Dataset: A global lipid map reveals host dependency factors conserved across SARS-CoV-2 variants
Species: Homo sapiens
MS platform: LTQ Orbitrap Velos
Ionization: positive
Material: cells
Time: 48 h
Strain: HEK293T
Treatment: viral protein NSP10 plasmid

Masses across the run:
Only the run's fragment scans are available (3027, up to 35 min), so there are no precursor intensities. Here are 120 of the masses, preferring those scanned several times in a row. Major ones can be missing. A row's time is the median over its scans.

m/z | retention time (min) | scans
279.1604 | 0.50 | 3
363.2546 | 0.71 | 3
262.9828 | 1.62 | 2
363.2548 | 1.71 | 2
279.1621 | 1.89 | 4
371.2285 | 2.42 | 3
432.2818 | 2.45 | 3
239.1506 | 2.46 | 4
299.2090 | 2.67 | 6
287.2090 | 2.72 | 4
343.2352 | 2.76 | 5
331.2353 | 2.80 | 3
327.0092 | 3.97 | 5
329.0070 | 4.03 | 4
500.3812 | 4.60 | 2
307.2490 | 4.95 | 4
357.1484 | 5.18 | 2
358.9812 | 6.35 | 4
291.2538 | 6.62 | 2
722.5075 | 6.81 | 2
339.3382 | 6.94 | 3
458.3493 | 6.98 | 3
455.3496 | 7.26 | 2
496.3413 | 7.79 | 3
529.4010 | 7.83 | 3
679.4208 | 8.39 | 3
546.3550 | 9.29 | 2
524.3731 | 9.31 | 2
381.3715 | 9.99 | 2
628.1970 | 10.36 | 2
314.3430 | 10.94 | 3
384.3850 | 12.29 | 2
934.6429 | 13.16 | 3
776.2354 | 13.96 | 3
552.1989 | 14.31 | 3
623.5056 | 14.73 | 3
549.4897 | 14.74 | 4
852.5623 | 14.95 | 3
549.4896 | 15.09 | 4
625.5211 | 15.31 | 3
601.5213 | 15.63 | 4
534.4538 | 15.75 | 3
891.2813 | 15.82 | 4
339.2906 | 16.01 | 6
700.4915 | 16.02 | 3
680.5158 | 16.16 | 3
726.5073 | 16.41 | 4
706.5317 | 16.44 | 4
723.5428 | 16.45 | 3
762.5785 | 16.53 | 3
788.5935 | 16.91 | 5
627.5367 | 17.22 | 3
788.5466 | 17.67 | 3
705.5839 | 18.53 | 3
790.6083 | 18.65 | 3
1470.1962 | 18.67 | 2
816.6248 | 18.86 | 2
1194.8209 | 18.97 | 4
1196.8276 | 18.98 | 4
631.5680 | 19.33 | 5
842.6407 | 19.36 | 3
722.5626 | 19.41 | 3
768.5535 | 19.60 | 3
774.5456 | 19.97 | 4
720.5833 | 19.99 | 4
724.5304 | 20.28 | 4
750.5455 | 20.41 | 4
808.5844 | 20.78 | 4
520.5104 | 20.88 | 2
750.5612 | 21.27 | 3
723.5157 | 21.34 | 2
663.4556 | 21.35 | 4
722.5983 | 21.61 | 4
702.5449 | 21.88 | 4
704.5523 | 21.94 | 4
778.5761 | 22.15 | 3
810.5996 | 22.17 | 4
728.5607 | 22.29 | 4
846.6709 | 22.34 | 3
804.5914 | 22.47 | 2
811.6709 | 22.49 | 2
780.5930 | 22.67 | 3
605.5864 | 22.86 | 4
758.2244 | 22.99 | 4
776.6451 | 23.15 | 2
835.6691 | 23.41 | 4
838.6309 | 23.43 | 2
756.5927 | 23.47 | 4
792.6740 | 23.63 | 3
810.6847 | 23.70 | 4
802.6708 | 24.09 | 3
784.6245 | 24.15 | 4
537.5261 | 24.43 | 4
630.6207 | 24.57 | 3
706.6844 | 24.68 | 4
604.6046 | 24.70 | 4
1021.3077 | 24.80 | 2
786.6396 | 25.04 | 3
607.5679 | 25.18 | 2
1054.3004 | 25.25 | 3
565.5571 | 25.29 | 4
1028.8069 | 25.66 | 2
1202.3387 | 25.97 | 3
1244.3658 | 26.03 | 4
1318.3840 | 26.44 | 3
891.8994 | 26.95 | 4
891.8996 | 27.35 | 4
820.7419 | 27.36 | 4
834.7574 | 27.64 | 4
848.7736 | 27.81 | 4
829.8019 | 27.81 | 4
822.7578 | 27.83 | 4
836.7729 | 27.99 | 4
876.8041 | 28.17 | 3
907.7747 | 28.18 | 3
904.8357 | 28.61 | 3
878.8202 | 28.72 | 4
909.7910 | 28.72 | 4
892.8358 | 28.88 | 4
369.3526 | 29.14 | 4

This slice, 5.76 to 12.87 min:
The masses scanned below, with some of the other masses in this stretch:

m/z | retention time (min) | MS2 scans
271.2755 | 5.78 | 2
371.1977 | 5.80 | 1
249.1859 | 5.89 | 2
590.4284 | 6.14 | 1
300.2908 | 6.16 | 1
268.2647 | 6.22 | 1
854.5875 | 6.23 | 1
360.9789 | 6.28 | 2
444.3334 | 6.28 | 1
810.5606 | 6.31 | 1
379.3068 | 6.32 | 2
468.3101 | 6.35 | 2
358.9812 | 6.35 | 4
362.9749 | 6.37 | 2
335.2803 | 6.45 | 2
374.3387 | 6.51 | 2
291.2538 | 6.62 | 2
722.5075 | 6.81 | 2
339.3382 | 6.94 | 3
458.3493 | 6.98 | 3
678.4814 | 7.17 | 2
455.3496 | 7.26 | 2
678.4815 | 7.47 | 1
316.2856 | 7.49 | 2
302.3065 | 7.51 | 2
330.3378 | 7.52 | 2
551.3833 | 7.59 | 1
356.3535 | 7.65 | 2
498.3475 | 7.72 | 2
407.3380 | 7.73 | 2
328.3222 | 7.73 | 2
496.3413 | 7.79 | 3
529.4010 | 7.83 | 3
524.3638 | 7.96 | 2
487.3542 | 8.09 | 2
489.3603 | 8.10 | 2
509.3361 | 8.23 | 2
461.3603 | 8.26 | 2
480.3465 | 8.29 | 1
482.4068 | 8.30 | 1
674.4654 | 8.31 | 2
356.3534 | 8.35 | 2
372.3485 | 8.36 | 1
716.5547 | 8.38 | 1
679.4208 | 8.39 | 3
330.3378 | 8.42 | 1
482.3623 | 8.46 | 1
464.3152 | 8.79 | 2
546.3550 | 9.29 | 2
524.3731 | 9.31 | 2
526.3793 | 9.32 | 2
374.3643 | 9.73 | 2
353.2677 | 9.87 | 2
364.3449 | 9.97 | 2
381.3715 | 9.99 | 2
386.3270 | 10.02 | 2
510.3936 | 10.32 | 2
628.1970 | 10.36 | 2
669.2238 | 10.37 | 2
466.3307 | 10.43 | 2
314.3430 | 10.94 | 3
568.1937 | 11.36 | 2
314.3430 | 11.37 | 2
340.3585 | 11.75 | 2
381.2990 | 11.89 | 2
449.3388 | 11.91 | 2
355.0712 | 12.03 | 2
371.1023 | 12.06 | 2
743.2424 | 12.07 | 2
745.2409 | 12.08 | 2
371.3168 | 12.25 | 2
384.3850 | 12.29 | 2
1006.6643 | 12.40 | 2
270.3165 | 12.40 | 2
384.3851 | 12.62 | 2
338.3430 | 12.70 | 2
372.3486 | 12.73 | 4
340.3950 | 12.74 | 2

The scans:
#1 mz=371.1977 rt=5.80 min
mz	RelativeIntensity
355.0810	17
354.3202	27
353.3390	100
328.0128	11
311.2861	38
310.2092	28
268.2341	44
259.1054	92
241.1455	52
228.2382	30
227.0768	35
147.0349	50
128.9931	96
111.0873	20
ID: Ion formula probably C21H27N2O4+. Much of the strong signal is not assigned to this ion.

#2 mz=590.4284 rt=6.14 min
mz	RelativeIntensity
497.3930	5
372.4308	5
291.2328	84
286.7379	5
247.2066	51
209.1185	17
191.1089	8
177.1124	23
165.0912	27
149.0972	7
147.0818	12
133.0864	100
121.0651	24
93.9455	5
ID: [M+NH4]+ of C31H56O9; a weak lead is CCCCCCCCCc1ccc(OCCOCCOCCOCCOCCOCCOCCOCCO)cc1 or something close to it.
Assigned peaks:
- 291.2328 C19H31O2+
- 247.2066 C17H27O+
- 209.1185 C12H17O3+
- 165.0912 C10H13O2+
- 149.0972 C10H13O+
- 147.0818 C10H11O+
- 121.0651 C8H9O+
Structure candidates for C31H56O9 [M+NH4]+, most likely first:
- CCCCCCCCCc1ccc(OCCOCCOCCOCCOCCOCCOCCOCCO)cc1 29%
- CCC(C)CCC(CC)c1ccc(OCCOCCOCCOCCOCCOCCOCCOCCO)cc1 4%
- CCCCCCC(C)(C)c1ccc(OCCOCCOCCOCCOCCOCCOCCOCCO)cc1 4%
- CCCCC(CCCC)c1ccc(OCCOCCOCCOCCOCCOCCOCCOCCO)cc1 3%
- not listed 60%

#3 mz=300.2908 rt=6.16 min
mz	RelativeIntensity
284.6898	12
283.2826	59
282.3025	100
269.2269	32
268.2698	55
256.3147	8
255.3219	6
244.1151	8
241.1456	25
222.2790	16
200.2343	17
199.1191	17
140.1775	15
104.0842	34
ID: Ion formula probably C18H38NO2+. Much of the strong signal is not assigned to this ion.

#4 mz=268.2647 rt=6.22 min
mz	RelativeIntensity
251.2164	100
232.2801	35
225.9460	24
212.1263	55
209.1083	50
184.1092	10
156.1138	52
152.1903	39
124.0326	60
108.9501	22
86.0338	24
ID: Composition C17H34NO+; not identified further. A better scan would help confirm this. Much of the strong signal is not assigned to this ion.

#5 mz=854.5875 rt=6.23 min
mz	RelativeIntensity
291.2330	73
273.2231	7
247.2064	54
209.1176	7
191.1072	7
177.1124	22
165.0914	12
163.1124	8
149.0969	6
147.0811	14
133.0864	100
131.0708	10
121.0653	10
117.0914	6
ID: [M+NH4]+ of C43H80O15; a weak lead is CCCCCCCCCc1ccc(OCCOCCOCCOCCOCCOCCOCCOCCOCCOCCOCCOCCOCCOCCO)cc1 or something close to it.
Assigned peaks:
- 291.2330 C19H31O2+
- 273.2231 C19H29O+
- 247.2064 C17H27O+
- 209.1176 C12H17O3+
- 191.1072 C12H15O2+
- 177.1124 C8H17O4+
- 165.0914 C10H13O2+
- 163.1124 C11H15O+
- 149.0969 C10H13O+
- 147.0811 C10H11O+
- 133.0864 C6H13O3+
- 131.0708 C6H11O3+
- 121.0653 C8H9O+
- 117.0914 C6H13O2+
Structure candidates for C43H80O15 [M+NH4]+, most likely first:
- CCCCCCCCCc1ccc(OCCOCCOCCOCCOCCOCCOCCOCCOCCOCCOCCOCCOCCOCCO)cc1 23%
- CCC(C)CCC(CC)c1ccc(OCCOCCOCCOCCOCCOCCOCCOCCOCCOCCOCCOCCOCCOCCO)cc1 4%
- CCCCCCC(C)(C)c1ccc(OCCOCCOCCOCCOCCOCCOCCOCCOCCOCCOCCOCCOCCOCCO)cc1 3%
- not listed 70%

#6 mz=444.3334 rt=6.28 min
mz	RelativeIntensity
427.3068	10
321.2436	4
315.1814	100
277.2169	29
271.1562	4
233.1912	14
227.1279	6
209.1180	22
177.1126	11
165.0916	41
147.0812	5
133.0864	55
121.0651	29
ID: Likely CC(C)(C)CC(C)(C)c1ccc(OCCOCCOCCOCCOCCO)cc1 (C24H42O6, [M+NH4]+). Likely class: Benzene and substituted derivatives.
Assigned peaks:
- 427.3068 C24H43O6+
- 315.1814 C16H27O6+
- 233.1912 C16H25O+
- 227.1279 C12H19O4+
- 209.1180 C12H17O3+
- 165.0916 C10H13O2+
- 147.0812 C10H11O+
- 121.0651 C8H9O+
Structure candidates for C24H42O6 [M+NH4]+, most likely first:
- CC(C)(C)CC(C)(C)c1ccc(OCCOCCOCCOCCOCCO)cc1 71%
- CCCCCC(C)(C)c1ccc(OCCOCCOCCOCCOCCO)cc1 4%
- not listed 25%

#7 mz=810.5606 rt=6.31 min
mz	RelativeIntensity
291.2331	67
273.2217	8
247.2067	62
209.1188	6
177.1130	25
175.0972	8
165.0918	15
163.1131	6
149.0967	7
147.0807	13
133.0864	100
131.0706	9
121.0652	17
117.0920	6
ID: [M+NH4]+ of C41H76O14; a weak lead is CCCCCCCCCc1ccc(OCCOCCOCCOCCOCCOCCOCCOCCOCCOCCOCCOCCOCCO)cc1 or something close to it. Likely class: Phenol ethers.
Assigned peaks:
- 291.2331 C19H31O2+
- 273.2217 C19H29O+
- 247.2067 C17H27O+
- 209.1188 C12H17O3+
- 177.1130 C8H17O4+
- 175.0972 C8H15O4+
- 165.0918 C10H13O2+
- 163.1131 C11H15O+
- 149.0967 C10H13O+
- 147.0807 C10H11O+
- 133.0864 C6H13O3+
- 131.0706 C6H11O3+
- 121.0652 C8H9O+
- 117.0920 C6H13O2+
Structure candidates for C41H76O14 [M+NH4]+, most likely first:
- CCCCCCCCCc1ccc(OCCOCCOCCOCCOCCOCCOCCOCCOCCOCCOCCOCCOCCO)cc1 38%
- CCC(C)CCC(CC)c1ccc(OCCOCCOCCOCCOCCOCCOCCOCCOCCOCCOCCOCCOCCO)cc1 6%
- CCCCCCC(C)(C)c1ccc(OCCOCCOCCOCCOCCOCCOCCOCCOCCOCCOCCOCCOCCO)cc1 5%
- CCCCCC(C)(CC)c1ccc(OCCOCCOCCOCCOCCOCCOCCOCCOCCOCCOCCOCCOCCO)cc1 4%
- not listed 47%

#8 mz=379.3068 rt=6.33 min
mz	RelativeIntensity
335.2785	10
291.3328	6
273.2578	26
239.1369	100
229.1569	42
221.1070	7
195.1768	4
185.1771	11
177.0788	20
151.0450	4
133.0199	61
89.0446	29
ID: Composition C20H43O6+; not identified further. A better scan would help confirm this. Much of the strong signal is not assigned to this ion.

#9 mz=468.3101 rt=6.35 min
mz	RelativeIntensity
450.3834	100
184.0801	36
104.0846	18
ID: Ion formula probably C22H47NO7P+. A better scan would help confirm this. Much of the strong signal is not assigned to this ion.

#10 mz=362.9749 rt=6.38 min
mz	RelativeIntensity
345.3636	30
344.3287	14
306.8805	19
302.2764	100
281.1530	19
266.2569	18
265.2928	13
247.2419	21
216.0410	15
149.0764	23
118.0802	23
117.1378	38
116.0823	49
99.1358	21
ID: Small ions: 116.0823 C4H10N3O+. No confident formula. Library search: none.

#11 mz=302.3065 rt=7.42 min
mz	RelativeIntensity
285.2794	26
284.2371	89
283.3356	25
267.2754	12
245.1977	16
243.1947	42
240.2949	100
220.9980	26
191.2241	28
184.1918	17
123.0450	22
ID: Composition C18H40NO2+; not identified further. Much of the strong signal is not assigned to this ion.

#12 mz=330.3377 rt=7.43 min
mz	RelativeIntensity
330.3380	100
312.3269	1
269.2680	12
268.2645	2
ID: Composition C20H44NO2+; not identified further. A better scan would help confirm this.

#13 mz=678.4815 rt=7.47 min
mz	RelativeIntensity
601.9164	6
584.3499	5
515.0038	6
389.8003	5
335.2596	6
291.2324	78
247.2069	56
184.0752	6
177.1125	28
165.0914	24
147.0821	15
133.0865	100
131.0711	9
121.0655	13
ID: [M+NH4]+ of C35H64O11; a weak lead is CCCCCCCCCc1ccc(OCCOCCOCCOCCOCCOCCOCCOCCOCCOCCO)cc1 or something close to it. Likely class: Phenol ethers.
Assigned peaks:
- 335.2596 C21H35O3+
- 291.2324 C19H31O2+
- 247.2069 C17H27O+
- 177.1125 C8H17O4+
- 165.0914 C10H13O2+
- 133.0865 C6H13O3+
- 131.0711 C6H11O3+
- 121.0655 C8H9O+
Structure candidates for C35H64O11 [M+NH4]+, most likely first:
- CCCCCCCCCc1ccc(OCCOCCOCCOCCOCCOCCOCCOCCOCCOCCO)cc1 34%
- CC(C)CC(C)CC(C)c1ccc(OCCOCCOCCOCCOCCOCCOCCOCCOCCOCCO)cc1 6%
- CCC(C)CCC(CC)c1ccc(OCCOCCOCCOCCOCCOCCOCCOCCOCCOCCO)cc1 6%
- CCCCCCC(C)(C)c1ccc(OCCOCCOCCOCCOCCOCCOCCOCCOCCOCCO)cc1 4%
- CC(C)CCCCCCc1ccc(OCCOCCOCCOCCOCCOCCOCCOCCOCCOCCO)cc1 3%
- not listed 47%

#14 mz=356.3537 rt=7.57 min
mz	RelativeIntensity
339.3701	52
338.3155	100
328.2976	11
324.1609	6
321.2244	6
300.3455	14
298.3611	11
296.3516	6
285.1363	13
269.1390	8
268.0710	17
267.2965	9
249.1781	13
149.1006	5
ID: Ion formula probably C22H46NO2+. Much of the strong signal is not assigned to this ion.

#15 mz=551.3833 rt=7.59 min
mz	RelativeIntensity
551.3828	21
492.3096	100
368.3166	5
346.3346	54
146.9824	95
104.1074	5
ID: Ion formula probably C32H52N2NaO4+. This ion alone may not settle the call.
Assigned peaks:
- 551.3828 C32H52N2NaO4+ (precursor)
- 492.3096 C29H43NNaO4+
- 368.3166 C22H42NO3+
- 346.3346 C23H42N2+•
- 104.1074 C5H14NO+

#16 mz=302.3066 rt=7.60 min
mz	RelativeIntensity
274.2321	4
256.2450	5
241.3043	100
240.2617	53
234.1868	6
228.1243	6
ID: Composition C18H40NO2+; not identified further. A better scan would help confirm this. Much of the strong signal is not assigned to this ion.

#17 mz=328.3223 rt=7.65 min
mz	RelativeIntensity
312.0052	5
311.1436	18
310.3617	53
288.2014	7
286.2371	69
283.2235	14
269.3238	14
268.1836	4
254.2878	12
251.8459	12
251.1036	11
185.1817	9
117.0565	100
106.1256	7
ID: Ion formula probably C20H42NO2+. Much of the strong signal is not assigned to this ion.

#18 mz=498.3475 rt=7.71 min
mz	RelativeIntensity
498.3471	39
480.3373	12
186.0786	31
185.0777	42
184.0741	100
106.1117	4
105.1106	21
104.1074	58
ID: Ion formula probably C24H51NO7P+. Likely class: Glycerophospholipids. The selected precursor is its M+2 isotope peak.

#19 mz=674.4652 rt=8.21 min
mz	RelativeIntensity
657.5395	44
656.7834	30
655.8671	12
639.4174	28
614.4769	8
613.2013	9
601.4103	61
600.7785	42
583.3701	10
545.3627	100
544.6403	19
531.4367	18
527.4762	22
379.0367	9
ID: Ion formula probably C39H64NO8+.

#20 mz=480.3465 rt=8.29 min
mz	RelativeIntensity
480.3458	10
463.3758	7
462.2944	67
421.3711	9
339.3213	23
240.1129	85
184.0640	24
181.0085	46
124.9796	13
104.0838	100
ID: Ion formula probably C24H51NO6P+.

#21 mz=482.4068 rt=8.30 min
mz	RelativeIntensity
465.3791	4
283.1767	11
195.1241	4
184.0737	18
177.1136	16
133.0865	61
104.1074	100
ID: Ion formula probably C25H56NO7+.
Assigned peaks:
- 465.3791 C25H53O7+
- 283.1767 C12H27O7+
- 195.1241 C8H19O5+

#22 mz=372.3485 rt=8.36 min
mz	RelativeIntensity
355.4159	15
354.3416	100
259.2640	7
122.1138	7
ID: Ion formula probably C22H46NO3+.

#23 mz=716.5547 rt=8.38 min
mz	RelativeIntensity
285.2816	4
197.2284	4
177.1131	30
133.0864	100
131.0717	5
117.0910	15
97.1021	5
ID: [M+NH4]+ of C36H74O12; a weak lead is CCCCCCCCCCCCCCOCCOCCOCCOCCOCCOCCOCCOCCOCCOCCOCCO or something close to it.
Assigned peaks:
- 177.1131 C8H17O4+
- 133.0864 C6H13O3+
- 131.0717 C6H11O3+
- 117.0910 C6H13O2+
- 97.1021 C7H13+

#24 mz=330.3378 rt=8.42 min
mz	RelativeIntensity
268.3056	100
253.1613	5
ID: Composition C20H44NO2+; not identified further. Much of the strong signal is not assigned to this ion.

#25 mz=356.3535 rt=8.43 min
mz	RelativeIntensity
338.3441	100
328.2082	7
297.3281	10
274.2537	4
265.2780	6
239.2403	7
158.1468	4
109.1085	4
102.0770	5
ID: Likely formula C22H45NO2 ([M+H]+, ion C22H46NO2+).
Assigned peaks:
- 338.3441 C22H44NO+

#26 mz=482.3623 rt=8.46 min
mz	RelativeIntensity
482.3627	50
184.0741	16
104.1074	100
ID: Probably LPC O-16:0, C24H52NO6P, as [M+H]+.
Assigned peaks:
- 482.3627 C24H53NO6P+ (precursor)
- 184.0741 C5H15NO4P+
- 104.1074 C5H14NO+

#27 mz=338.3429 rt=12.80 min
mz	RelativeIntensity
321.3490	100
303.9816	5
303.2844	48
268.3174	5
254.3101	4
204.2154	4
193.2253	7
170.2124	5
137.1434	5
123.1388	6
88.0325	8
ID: Ion formula probably C22H44NO+. A better scan would help confirm this. Much of the strong signal is not assigned to this ion.

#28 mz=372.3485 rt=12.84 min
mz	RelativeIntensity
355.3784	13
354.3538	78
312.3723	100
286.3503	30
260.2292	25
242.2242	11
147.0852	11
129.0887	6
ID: Ion formula probably C22H46NO3+. Much of the strong signal is not assigned to this ion.

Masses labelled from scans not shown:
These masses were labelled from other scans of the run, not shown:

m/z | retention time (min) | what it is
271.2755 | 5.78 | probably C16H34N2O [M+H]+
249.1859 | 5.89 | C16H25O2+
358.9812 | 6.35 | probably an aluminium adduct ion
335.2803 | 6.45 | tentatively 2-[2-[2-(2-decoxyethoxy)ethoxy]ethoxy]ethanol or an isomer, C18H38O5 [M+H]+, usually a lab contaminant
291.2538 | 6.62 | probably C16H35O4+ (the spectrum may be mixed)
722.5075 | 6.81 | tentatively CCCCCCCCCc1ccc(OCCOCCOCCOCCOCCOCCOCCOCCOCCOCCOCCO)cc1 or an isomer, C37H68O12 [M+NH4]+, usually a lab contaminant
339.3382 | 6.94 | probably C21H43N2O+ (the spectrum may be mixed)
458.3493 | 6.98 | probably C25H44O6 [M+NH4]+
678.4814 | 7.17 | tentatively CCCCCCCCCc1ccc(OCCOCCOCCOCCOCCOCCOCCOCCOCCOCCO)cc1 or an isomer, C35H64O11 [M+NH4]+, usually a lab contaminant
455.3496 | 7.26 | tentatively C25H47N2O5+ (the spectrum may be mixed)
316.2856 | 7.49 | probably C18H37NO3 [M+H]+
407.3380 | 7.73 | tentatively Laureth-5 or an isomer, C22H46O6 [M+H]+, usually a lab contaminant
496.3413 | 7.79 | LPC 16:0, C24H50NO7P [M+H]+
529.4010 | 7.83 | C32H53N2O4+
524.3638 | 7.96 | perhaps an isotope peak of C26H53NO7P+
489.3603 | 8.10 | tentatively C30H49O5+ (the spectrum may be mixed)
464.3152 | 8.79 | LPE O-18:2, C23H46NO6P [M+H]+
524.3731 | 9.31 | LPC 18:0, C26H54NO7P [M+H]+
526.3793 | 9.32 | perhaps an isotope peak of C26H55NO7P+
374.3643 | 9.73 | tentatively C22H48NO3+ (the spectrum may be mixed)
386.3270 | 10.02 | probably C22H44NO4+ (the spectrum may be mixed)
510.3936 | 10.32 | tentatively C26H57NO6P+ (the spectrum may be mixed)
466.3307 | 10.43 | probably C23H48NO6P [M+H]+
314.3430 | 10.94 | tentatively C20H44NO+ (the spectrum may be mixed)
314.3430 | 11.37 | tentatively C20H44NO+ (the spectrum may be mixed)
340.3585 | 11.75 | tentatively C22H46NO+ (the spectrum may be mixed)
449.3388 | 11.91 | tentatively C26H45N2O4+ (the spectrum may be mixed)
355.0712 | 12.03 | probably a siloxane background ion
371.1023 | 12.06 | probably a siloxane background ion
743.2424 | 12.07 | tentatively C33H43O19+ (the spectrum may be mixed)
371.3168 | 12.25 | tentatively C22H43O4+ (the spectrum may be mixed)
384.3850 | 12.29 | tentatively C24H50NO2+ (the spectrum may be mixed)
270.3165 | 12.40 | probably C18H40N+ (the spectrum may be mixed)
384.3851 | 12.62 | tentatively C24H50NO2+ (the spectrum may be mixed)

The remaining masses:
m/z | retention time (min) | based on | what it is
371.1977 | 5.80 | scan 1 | tentatively C21H27N2O4+ (the spectrum may be mixed)
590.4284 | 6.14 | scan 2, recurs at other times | tentatively CCCCCCCCCc1ccc(OCCOCCOCCOCCOCCOCCOCCOCCO)cc1 or an isomer, C31H56O9 [M+NH4]+, usually a lab contaminant (perhaps background, or a peak's tail)
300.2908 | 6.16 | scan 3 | tentatively C18H38NO2+ (the spectrum may be mixed)
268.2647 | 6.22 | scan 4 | probably C17H34NO+ (the spectrum may be mixed)
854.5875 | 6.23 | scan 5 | tentatively CCCCCCCCCc1ccc(OCCOCCOCCOCCOCCOCCOCCOCCOCCOCCOCCOCCOCCOCCO)cc1 or an isomer, C43H80O15 [M+NH4]+, usually a lab contaminant
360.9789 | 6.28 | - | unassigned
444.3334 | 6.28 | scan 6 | likely CC(C)(C)CC(C)(C)c1ccc(OCCOCCOCCOCCOCCO)cc1, C24H42O6 [M+NH4]+, usually a lab contaminant
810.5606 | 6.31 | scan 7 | tentatively CCCCCCCCCc1ccc(OCCOCCOCCOCCOCCOCCOCCOCCOCCOCCOCCOCCOCCO)cc1 or an isomer, C41H76O14 [M+NH4]+, usually a lab contaminant
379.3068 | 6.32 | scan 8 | probably C20H43O6+ (the spectrum may be mixed)
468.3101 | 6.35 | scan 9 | tentatively C22H47NO7P+ (the spectrum may be mixed)
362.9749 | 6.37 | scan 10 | unassigned
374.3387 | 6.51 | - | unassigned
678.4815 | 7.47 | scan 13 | tentatively CCCCCCCCCc1ccc(OCCOCCOCCOCCOCCOCCOCCOCCOCCOCCO)cc1 or an isomer, C35H64O11 [M+NH4]+, usually a lab contaminant
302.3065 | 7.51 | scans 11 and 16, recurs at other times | probably C18H40NO2+ (the spectrum may be mixed) (perhaps background, or a peak's tail)
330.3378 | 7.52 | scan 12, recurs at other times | probably C20H44NO2+ (perhaps background, or a peak's tail)
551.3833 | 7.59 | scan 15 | tentatively C32H52N2NaO4+
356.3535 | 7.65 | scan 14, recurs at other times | tentatively C22H46NO2+ (the spectrum may be mixed) (perhaps background, or a peak's tail)
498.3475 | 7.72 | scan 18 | perhaps an isotope peak of C24H51NO7P+
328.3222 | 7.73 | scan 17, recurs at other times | tentatively C20H42NO2+ (the spectrum may be mixed) (perhaps background, or a peak's tail)
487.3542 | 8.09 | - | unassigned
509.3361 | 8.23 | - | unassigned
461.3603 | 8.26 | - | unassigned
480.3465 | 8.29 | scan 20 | tentatively C24H51NO6P+
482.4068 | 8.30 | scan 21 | tentatively C25H56NO7+
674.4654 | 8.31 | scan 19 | tentatively C39H64NO8+
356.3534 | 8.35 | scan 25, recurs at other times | probably C22H45NO2 [M+H]+ (perhaps background, or a peak's tail)
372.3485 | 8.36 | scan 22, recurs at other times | tentatively C22H46NO3+ (perhaps background, or a peak's tail)
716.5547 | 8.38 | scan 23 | tentatively CCCCCCCCCCCCCCOCCOCCOCCOCCOCCOCCOCCOCCOCCOCCOCCO or an isomer, C36H74O12 [M+NH4]+, usually a lab contaminant
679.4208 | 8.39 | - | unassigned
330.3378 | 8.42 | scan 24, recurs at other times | probably C20H44NO2+ (the spectrum may be mixed) (perhaps background, or a peak's tail)
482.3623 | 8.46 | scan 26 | likely LPC O-16:0, C24H52NO6P [M+H]+
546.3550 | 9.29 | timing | probably [M+Na]+ of the molecule that gives 524.3731 (LPC 18:0)
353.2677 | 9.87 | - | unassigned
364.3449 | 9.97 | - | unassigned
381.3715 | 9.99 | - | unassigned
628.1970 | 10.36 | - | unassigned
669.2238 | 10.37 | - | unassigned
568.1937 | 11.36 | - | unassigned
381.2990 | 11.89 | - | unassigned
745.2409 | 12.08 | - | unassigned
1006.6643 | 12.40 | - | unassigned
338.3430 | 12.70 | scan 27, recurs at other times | tentatively C22H44NO+ (the spectrum may be mixed) (perhaps background, or a peak's tail)
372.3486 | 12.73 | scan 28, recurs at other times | tentatively C22H46NO3+ (the spectrum may be mixed) (perhaps background, or a peak's tail)
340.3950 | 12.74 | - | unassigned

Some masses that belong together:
- At 9.31 min, 2 masses probably come from one molecule, LPC 18:0 (C26H54NO7P): 524.3731 [M+H]+ and 546.3550 [M+Na]+.